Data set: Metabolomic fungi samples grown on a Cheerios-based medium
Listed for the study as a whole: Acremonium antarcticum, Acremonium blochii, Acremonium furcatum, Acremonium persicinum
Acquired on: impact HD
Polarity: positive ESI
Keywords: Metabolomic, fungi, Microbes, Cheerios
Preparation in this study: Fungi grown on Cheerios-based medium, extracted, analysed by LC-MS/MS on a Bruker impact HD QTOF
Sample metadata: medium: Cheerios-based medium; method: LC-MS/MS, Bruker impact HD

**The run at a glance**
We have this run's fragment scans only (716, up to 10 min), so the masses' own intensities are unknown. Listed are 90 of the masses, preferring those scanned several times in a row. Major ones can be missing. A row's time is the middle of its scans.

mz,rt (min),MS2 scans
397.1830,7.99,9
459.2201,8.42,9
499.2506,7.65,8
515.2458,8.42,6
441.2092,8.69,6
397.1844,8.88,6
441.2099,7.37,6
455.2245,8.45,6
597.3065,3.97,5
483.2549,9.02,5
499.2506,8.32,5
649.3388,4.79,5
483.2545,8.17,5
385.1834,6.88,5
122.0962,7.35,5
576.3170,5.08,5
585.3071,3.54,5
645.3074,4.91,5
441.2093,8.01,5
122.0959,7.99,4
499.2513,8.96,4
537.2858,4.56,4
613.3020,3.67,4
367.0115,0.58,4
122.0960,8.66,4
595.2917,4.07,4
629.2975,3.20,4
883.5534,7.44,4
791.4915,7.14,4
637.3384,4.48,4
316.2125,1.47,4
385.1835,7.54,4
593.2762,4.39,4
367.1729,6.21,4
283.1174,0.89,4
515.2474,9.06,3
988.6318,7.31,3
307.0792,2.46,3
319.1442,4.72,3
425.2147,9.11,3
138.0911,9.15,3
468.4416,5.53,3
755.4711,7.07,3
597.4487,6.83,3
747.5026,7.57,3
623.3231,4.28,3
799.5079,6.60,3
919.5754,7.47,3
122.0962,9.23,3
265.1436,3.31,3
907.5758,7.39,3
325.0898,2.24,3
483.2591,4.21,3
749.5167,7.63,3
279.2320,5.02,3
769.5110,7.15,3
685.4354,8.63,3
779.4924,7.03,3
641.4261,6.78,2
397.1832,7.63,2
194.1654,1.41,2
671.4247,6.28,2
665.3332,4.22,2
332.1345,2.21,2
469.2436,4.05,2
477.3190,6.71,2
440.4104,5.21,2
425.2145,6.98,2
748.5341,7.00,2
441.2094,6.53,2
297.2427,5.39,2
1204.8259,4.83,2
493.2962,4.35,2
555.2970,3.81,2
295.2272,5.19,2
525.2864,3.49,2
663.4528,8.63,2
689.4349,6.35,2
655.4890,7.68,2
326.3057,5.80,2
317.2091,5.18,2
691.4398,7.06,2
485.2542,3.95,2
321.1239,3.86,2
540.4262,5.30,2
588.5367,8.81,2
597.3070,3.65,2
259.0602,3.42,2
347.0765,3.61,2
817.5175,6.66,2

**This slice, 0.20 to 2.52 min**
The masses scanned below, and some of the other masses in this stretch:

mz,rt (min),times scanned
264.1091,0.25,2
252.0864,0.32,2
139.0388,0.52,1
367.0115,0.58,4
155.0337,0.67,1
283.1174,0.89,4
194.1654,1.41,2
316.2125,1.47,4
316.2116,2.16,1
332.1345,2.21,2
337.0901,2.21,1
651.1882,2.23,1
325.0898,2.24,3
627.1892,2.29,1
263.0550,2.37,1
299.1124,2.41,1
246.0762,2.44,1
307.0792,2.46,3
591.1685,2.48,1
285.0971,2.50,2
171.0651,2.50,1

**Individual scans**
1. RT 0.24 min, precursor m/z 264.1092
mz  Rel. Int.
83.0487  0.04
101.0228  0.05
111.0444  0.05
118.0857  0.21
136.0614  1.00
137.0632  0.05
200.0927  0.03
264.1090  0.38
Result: Likely formula C11H13N5O3 ([M+H]+, ion C11H14N5O3+).
Peaks: m/z 264.1090 C11H14N5O3+ (precursor) | m/z 136.0614 C5H6N5+ | m/z 111.0444 C6H7O2+ | m/z 101.0228 C4H5O3+ | m/z 83.0487 C5H7O+
Structure candidates for C11H13N5O3 [M+H]+, most likely first: Neplanocin A, Nc1ncnc2c1ncn2C1C=C(CO)C(O)C1O 0.42 | Nc1ncnc2c1ncn2C1C(O)C=C(CO)C1O 0.03 | other 0.55

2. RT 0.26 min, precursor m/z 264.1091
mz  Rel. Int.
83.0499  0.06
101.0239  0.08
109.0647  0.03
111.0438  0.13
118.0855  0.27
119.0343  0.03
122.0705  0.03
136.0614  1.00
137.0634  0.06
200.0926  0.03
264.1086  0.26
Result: Likely formula C11H13N5O3 ([M+H]+, ion C11H14N5O3+).
Peaks: m/z 264.1086 C11H14N5O3+ (precursor) | m/z 136.0614 C5H6N5+ | m/z 111.0438 C6H7O2+ | m/z 101.0239 C4H5O3+ | m/z 83.0499 C5H7O+
Structure candidates for C11H13N5O3 [M+H]+, most likely first: Neplanocin A, Nc1ncnc2c1ncn2C1C=C(CO)C(O)C1O 0.42 | Nc1ncnc2c1ncn2C1C(O)C=C(CO)C1O 0.03 | other 0.55

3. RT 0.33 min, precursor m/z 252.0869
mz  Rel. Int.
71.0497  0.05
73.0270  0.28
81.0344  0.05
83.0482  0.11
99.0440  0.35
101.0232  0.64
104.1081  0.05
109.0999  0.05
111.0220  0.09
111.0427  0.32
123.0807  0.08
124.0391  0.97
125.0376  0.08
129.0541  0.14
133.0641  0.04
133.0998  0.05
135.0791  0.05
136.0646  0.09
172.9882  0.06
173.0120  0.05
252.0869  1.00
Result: Ion formula probably C12H14NO5+. This scan alone may not settle the call.
Peaks: m/z 252.0869 C12H14NO5+ (precursor) | m/z 133.0641 C9H9O+ | m/z 129.0541 C6H9O3+ | m/z 124.0391 C6H6NO2+ | m/z 123.0807 C8H11O+ | m/z 101.0232 C4H5O3+ | m/z 99.0440 C5H7O2+ | m/z 83.0482 C5H7O+ | m/z 71.0497 C4H7O+

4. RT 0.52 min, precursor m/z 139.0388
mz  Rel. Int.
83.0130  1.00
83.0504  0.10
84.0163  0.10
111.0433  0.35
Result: Likely formula C7H6O3 ([M+H]+, ion C7H7O3+).
Peaks: m/z 111.0433 C6H7O2+ (loss of CO) | m/z 83.0130 C4H3O2+ (loss of C3H4O)

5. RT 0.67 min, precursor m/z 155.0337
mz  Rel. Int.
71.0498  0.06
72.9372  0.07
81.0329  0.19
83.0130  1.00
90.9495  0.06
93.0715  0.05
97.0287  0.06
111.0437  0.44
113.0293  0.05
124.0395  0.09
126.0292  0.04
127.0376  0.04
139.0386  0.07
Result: Composition C7H7O4+; not identified further.
Peaks: m/z 111.0437 C6H7O2+ (loss of CO2) | m/z 97.0287 C5H5O2+ (loss of C2H2O2) | m/z 83.0130 C4H3O2+ (loss of C3H4O2) | m/z 81.0329 C5H5O+ (loss of C2H2O3) | m/z 71.0498 C4H7O+ (loss of C3O3)

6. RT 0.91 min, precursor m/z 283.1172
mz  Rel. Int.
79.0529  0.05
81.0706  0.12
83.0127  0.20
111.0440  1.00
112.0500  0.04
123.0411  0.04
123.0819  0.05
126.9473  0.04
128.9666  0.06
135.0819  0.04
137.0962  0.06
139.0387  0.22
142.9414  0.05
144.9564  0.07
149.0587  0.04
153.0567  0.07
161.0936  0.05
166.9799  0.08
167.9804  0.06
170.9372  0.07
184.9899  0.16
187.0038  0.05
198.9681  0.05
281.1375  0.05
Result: Composition C14H19O6+; not identified further. This scan alone may not settle the call.
Peaks: m/z 139.0387 C7H7O3+ | m/z 137.0962 C9H13O+ | m/z 111.0440 C6H7O2+ | m/z 83.0127 C4H3O2+ | m/z 81.0706 C6H9+

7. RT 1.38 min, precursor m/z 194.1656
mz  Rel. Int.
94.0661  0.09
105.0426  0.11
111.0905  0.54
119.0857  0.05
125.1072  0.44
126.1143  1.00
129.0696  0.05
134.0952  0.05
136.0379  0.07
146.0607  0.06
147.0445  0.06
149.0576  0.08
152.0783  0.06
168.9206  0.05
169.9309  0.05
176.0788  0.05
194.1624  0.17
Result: Ion formula probably C11H20N3+. This spectrum alone may not be enough to confirm it.
Peaks: m/z 125.1072 C7H13N2+ (loss of C4H7N) | m/z 119.0857 C9H11+ (loss of C2H9N3)

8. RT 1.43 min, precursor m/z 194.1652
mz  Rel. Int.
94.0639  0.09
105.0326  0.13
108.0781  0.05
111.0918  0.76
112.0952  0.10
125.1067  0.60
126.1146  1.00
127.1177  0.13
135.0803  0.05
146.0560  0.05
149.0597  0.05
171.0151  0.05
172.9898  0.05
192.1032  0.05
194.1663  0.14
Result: Composition C11H20N3+; not identified further.
Peaks: m/z 194.1663 C11H20N3+ (precursor) | m/z 125.1067 C7H13N2+ (loss of C4H7N) | m/z 111.0918 C6H11N2+ (loss of C5H9N)

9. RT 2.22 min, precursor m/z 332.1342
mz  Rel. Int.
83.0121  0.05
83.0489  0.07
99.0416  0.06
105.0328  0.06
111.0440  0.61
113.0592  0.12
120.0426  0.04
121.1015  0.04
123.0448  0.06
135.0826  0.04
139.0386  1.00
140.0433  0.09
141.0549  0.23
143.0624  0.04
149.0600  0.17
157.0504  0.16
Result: Ion formula probably C14H22NO8+.
Peaks: m/z 157.0504 C7H9O4+ | m/z 149.0600 C9H9O2+ | m/z 141.0549 C7H9O3+ | m/z 139.0386 C7H7O3+ | m/z 113.0592 C6H9O2+ | m/z 111.0440 C6H7O2+ | m/z 105.0328 C7H5O+ | m/z 83.0489 C5H7O+ | m/z 83.0121 C4H3O2+

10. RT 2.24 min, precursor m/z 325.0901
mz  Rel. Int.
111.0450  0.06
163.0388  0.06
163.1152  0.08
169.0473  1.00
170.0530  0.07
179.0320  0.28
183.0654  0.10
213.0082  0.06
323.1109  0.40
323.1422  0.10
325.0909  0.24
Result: Likely formula C13H18O8 ([M+Na]+, ion C13H18NaO8+).
Peaks: m/z 325.0909 C13H18NaO8+ (precursor) | m/z 183.0654 C9H11O4+ | m/z 179.0320 C7H8NaO4+ | m/z 169.0473 C6H10NaO4+ | m/z 163.0388 C9H7O3+

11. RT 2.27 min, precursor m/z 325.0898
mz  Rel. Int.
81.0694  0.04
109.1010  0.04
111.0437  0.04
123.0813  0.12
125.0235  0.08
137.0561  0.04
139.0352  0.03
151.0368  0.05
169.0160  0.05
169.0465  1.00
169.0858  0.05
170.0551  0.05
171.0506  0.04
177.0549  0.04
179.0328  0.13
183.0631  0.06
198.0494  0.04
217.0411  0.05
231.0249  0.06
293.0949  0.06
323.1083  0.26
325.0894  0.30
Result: Likely formula C13H18O8 ([M+Na]+, ion C13H18NaO8+).
Peaks: m/z 325.0894 C13H18NaO8+ (precursor) | m/z 183.0631 C7H12NaO4+ | m/z 179.0328 C9H7O4+ | m/z 169.0858 C9H13O3+ | m/z 169.0465 C6H10NaO4+ | m/z 151.0368 C6H8NaO3+ | m/z 125.0235 C6H5O3+ | m/z 123.0813 C8H11O+ | m/z 109.1010 C8H13+

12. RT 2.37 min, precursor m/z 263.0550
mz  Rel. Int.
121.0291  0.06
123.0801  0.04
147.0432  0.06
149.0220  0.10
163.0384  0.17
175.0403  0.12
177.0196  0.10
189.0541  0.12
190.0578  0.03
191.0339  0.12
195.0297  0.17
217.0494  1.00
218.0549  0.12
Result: Composition C13H11O6+; not identified further.
Peaks: m/z 217.0494 C12H9O4+ (loss of CH2O2) | m/z 191.0339 C10H7O4+ (loss of C3H4O2) | m/z 189.0541 C11H9O3+ (loss of C2H2O3) | m/z 163.0384 C9H7O3+ | m/z 147.0432 C9H7O2+ | m/z 121.0291 C7H5O2+

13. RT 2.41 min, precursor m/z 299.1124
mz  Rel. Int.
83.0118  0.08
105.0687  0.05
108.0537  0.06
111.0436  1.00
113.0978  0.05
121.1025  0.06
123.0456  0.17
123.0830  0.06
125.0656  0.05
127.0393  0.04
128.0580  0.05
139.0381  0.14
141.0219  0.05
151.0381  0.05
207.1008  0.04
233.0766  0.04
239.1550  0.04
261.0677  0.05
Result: Ion formula probably C14H19O7+.
Peaks: m/z 207.1008 C12H15O3+ (loss of C2H4O4) | m/z 151.0381 C8H7O3+ | m/z 139.0381 C7H7O3+ | m/z 127.0393 C6H7O3+ | m/z 111.0436 C6H7O2+ | m/z 83.0118 C4H3O2+

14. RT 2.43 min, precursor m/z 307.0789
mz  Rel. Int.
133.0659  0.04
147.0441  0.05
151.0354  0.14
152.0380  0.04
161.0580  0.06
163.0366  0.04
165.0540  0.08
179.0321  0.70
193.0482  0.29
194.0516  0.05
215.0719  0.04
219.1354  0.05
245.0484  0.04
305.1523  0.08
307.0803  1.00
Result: Ion formula probably C13H16NaO7+.
Peaks: m/z 307.0803 C13H16NaO7+ (precursor) | m/z 179.0321 C7H8NaO4+ | m/z 165.0540 C9H9O3+ | m/z 163.0366 C7H8NaO3+ | m/z 161.0580 C8H10NaO2+ | m/z 151.0354 C6H8NaO3+ | m/z 147.0441 C9H7O2+

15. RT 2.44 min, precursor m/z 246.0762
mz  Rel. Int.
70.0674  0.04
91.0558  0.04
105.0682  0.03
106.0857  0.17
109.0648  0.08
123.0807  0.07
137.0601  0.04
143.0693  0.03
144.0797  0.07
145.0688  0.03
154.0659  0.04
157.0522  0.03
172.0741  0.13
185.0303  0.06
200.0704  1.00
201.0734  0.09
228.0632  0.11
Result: Losses from the precursor: CH2O2 to 200.0704. Candidate ion formulas, none certain: C13H12NO4+ 0.93. Top candidate: [M+H]+ of C13H11NO4. If C13H12NO4+: assigned ions: 200.0704 C12H10NO2+, 154.0659 C11H8N+, 144.0797 C10H10N+, 109.0648 C7H9O+.

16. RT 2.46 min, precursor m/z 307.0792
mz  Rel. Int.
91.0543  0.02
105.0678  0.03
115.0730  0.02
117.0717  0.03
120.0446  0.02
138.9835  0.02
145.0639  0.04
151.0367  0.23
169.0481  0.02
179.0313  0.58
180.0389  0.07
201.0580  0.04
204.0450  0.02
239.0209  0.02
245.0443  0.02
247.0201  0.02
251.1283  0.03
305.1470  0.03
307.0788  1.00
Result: Composition C13H16NaO7+; not identified further.
Peaks: m/z 307.0788 C13H16NaO7+ (precursor) | m/z 179.0313 C7H8NaO4+ | m/z 151.0367 C6H8NaO3+ | m/z 145.0639 C10H9O+ | m/z 91.0543 C7H7+

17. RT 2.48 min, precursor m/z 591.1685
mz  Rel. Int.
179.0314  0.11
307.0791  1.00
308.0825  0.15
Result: Composition C26H32NaO14+; not identified further.
Peaks: m/z 307.0791 C13H16NaO7+ | m/z 179.0314 C7H8NaO4+

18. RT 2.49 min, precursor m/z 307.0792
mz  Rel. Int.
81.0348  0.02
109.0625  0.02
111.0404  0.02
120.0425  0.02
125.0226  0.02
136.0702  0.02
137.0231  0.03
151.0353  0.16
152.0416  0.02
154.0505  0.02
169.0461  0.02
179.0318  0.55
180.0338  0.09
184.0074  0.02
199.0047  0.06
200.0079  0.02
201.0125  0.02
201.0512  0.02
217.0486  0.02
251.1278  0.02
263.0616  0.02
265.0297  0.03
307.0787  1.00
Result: Ion formula probably C13H16NaO7+. This scan alone may not settle the call.
Peaks: m/z 307.0787 C13H16NaO7+ (precursor) | m/z 179.0318 C7H8NaO4+ | m/z 137.0231 C7H5O3+ | m/z 109.0625 C5H10NaO+

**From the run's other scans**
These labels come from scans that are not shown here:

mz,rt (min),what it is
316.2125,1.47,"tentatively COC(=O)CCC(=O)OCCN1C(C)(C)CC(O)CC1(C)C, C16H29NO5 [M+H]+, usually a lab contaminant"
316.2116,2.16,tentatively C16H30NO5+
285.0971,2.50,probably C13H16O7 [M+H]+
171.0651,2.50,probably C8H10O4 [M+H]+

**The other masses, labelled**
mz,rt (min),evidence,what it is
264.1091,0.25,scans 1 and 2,probably C11H13N5O3 [M+H]+
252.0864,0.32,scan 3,tentatively C12H14NO5+
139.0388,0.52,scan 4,probably C7H6O3 [M+H]+
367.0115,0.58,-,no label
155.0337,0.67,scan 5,C7H7O4+
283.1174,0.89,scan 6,probably C14H19O6+
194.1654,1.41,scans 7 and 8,tentatively C11H20N3+
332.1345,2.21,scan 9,tentatively C14H22NO8+
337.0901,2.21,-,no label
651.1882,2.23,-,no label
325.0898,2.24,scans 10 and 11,probably C13H18O8 [M+Na]+
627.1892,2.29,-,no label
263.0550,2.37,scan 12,C13H11O6+
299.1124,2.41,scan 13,tentatively C14H19O7+
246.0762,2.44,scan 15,no label
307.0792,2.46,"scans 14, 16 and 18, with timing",probably [M+Na]+ of the molecule that gives 285.0971 (C13H16O7)
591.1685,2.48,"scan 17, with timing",probably [2M+Na]+ of the molecule that gives 285.0971 (C13H16O7)

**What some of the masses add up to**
- At 2.50 min, 3 masses probably come from one molecule, C13H16O7: 285.0971 [M+H]+, 307.0792 [M+Na]+ and 591.1685 [2M+Na]+.